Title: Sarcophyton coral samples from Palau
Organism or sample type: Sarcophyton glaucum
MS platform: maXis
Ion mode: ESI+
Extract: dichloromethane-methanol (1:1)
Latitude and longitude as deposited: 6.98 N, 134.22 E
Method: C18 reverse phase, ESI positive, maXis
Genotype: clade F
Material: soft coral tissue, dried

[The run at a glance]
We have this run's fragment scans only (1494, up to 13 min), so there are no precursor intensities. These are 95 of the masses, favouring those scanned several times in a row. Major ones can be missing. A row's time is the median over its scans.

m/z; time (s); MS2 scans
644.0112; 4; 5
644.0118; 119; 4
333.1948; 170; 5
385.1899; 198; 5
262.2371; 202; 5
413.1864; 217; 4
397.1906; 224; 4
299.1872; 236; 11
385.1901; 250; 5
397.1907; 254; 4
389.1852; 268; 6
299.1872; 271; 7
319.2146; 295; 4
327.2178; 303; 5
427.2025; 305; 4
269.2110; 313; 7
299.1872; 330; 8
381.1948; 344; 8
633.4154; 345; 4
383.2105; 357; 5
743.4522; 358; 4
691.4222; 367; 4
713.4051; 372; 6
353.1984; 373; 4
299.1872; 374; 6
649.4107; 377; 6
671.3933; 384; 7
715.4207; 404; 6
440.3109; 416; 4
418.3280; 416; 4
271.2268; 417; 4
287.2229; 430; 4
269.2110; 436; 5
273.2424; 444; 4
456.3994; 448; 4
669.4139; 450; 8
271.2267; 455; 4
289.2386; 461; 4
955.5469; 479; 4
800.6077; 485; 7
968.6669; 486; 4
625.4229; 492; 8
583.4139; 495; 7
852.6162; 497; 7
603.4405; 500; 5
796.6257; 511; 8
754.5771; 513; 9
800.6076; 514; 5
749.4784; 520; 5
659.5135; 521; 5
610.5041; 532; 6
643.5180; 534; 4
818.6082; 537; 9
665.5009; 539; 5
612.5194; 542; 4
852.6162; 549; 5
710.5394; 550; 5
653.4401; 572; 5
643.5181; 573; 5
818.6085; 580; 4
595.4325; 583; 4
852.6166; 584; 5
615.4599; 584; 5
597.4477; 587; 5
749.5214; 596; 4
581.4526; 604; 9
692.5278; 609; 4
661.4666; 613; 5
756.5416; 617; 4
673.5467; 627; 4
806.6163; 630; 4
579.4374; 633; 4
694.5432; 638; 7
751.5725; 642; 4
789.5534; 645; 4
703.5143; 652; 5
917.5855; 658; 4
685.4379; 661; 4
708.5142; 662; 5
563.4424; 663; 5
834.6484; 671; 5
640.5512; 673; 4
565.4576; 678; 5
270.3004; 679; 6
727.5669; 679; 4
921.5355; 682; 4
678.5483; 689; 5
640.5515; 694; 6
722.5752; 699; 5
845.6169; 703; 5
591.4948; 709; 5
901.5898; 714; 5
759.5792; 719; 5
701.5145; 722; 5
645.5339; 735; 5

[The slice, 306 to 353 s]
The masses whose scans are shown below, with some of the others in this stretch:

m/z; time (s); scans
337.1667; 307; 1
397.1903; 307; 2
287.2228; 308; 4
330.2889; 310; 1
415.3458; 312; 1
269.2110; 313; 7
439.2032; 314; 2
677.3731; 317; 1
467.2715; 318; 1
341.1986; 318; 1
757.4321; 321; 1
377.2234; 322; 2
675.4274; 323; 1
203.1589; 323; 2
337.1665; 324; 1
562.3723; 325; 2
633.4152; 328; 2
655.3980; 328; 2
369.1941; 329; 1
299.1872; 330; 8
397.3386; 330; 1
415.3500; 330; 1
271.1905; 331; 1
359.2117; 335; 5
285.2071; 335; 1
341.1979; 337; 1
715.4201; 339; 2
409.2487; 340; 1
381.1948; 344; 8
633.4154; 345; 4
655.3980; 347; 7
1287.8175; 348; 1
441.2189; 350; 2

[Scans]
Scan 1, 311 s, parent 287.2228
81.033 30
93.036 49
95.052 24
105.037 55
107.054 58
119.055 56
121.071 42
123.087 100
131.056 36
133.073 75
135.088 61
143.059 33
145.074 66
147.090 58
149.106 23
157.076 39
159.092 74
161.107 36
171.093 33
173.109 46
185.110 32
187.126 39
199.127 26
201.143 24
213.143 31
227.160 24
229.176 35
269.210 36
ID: Low-mass fragments fit 161.107 C10H13N2+, 159.092 C10H11N2+, 157.076 C10H9N2+, 81.033 C5H5O+. Commonly read as 159.092 (tryptophan immonium), though other structures fit. No confident formula. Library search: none.

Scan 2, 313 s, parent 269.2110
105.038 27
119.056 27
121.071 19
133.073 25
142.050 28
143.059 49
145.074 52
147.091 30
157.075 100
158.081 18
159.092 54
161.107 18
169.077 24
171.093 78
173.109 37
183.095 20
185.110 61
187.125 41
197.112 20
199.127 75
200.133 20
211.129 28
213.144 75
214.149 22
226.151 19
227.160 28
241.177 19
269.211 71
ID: No confident formula. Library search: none.

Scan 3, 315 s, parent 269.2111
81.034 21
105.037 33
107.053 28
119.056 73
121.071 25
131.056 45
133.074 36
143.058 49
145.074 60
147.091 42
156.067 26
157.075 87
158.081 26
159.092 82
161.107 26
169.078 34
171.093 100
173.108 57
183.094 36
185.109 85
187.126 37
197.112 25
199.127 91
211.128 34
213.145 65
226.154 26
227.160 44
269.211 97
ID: Low-mass fragments fit 81.034 C5H5O+. No confident formula. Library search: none.

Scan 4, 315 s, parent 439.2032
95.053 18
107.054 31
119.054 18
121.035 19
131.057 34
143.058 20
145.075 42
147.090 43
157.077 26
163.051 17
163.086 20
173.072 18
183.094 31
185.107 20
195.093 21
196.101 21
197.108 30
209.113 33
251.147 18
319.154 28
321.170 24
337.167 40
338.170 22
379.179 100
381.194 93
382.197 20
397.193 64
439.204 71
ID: Neutral losses: C2H2O to 397.193. Low-mass fragments fit 145.075 C9H9N2+. No confident formula. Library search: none.

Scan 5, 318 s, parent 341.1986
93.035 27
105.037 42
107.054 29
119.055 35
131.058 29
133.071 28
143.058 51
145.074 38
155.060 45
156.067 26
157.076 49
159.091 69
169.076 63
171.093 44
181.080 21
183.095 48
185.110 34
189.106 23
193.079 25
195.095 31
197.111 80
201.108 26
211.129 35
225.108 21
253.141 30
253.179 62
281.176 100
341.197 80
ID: Low-mass fragments fit 159.091 C10H11N2+, 157.076 C10H9N2+. Commonly read as 159.091 (tryptophan immonium), though other structures fit. No confident formula. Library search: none.

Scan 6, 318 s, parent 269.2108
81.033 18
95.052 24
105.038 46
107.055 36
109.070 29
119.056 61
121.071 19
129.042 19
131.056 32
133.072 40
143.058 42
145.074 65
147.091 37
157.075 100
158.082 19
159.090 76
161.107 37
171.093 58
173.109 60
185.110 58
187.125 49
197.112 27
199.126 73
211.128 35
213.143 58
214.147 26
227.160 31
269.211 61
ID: Low-mass fragments fit 81.033 C5H5O+. No confident formula. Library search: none.

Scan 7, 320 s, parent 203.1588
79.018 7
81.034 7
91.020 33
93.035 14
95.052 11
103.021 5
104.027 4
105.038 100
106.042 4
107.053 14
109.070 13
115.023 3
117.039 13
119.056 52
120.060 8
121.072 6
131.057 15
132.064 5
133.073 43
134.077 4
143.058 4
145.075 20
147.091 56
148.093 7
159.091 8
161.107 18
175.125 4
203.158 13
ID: No confident formula. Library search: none.

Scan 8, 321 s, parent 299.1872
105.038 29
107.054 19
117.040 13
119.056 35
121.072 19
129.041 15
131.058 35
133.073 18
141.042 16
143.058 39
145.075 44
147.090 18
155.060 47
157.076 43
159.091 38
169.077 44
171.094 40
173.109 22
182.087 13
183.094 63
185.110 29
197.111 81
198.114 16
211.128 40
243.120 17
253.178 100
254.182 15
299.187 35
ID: Low-mass fragments fit 169.077 C11H9N2+, 159.091 C10H11N2+, 157.076 C10H9N2+. Commonly read as 159.091 (tryptophan immonium), though other structures fit. No confident formula. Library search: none.

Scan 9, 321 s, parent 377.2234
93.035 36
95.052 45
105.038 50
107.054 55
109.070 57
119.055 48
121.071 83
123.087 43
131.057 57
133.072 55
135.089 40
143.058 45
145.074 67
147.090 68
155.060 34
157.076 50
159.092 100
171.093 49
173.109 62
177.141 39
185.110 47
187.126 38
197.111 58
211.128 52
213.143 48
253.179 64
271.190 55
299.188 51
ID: Low-mass fragments fit 159.092 C10H11N2+, 157.076 C10H9N2+. Commonly read as 159.092 (tryptophan immonium), though other structures fit. No confident formula. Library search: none.

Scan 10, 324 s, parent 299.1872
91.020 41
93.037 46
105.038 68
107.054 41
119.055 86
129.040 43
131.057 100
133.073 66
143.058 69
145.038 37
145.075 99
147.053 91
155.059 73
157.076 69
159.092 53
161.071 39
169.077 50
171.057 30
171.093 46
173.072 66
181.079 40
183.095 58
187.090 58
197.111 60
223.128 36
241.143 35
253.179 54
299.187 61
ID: Low-mass fragments fit 159.092 C10H11N2+, 157.076 C10H9N2+. Commonly read as 159.092 (tryptophan immonium), though other structures fit. No confident formula. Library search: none.

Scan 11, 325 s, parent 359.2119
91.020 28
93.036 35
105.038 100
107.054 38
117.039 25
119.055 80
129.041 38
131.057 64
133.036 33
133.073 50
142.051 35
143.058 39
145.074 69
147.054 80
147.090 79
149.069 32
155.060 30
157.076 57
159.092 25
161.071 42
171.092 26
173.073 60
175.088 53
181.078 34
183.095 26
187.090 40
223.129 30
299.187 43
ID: Low-mass fragments fit 171.092 C11H11N2+, 159.092 C10H11N2+, 157.076 C10H9N2+. Commonly read as 159.092 (tryptophan immonium), though other structures fit. No confident formula. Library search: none.

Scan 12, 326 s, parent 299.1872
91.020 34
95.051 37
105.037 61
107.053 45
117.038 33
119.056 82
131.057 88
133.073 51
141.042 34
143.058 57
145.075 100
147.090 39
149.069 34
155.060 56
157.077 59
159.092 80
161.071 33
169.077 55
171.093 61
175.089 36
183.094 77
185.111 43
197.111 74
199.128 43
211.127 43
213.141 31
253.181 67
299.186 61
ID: Neutral losses: CH2O2 to 253.181. Low-mass fragments fit 159.092 C10H11N2+, 157.077 C10H9N2+. Commonly read as 159.092 (tryptophan immonium), though other structures fit. No confident formula. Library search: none.

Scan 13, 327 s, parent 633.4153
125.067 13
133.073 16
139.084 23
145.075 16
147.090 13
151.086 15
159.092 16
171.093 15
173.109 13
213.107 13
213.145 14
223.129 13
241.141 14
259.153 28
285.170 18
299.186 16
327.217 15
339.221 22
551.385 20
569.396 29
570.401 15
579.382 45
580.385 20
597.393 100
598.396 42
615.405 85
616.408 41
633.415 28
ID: Neutral losses: H2O to 615.405, 2 H2O to 597.393, 3 H2O to 579.382, CH2O2 + H2O to 569.396. The ion is C40H57O6+. Another ion of the same compound would help confirm this.

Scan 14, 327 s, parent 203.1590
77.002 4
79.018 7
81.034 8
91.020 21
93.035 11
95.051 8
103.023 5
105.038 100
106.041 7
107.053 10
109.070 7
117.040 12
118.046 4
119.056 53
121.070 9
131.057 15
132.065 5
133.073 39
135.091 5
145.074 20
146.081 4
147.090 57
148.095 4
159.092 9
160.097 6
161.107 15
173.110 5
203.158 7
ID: No confident formula. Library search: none.

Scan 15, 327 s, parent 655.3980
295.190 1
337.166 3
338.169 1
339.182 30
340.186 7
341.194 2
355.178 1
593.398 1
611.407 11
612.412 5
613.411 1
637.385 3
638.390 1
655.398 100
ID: Neutral losses: CO2 to 611.407. Likely formula C40H56O6 ([M+Na]+, ion C40H56NaO6+).

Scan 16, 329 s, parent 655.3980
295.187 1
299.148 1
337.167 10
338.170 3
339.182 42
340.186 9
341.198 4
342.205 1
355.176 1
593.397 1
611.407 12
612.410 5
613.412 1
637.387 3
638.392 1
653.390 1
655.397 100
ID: Neutral losses: CO2 to 611.407. Likely formula C40H56O6 ([M+Na]+, ion C40H56NaO6+).

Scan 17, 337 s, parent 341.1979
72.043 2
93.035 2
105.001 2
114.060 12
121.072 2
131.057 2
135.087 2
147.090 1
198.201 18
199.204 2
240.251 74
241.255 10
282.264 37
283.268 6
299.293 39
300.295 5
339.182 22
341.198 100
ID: Best ion formula, uncertain: C18H29O6+. May be an in-source fragment. Much of the strong signal is not assigned to this ion.

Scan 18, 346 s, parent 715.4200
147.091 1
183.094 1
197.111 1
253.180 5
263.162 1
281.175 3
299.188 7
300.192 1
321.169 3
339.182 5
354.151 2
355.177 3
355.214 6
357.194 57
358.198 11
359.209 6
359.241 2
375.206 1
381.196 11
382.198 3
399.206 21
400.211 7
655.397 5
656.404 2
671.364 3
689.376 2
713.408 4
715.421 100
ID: No confident formula. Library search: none.

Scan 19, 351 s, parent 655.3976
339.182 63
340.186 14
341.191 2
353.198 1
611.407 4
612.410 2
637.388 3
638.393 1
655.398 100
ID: Fragment formulas: 637.388 C40H54NaO5+, 611.407 C39H56NaO4+. Likely formula C40H56O6 ([M+Na]+, ion C40H56NaO6+).

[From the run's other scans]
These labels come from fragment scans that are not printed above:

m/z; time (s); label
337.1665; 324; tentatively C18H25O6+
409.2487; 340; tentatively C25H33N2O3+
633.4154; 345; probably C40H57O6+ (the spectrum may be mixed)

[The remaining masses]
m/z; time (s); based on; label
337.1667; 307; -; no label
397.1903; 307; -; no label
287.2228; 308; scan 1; no label
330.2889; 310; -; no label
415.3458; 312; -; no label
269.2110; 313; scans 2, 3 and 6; no label
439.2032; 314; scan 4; no label
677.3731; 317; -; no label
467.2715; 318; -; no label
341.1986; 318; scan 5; no label
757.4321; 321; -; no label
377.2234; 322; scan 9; no label
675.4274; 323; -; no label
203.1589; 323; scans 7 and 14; no label
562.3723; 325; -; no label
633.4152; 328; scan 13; probably C40H57O6+
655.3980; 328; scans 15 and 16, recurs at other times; probably C40H56O6 [M+Na]+ (perhaps background, or a peak's tail)
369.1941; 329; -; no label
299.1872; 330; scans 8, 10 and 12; no label
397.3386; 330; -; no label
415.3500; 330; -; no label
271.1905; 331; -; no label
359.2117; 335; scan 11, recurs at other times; no label (perhaps background, or a peak's tail)
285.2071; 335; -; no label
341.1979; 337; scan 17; tentatively C18H29O6+ (the spectrum may be mixed)
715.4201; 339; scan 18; no label
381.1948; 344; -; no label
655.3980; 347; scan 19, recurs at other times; probably C40H56O6 [M+Na]+ (perhaps background, or a peak's tail)
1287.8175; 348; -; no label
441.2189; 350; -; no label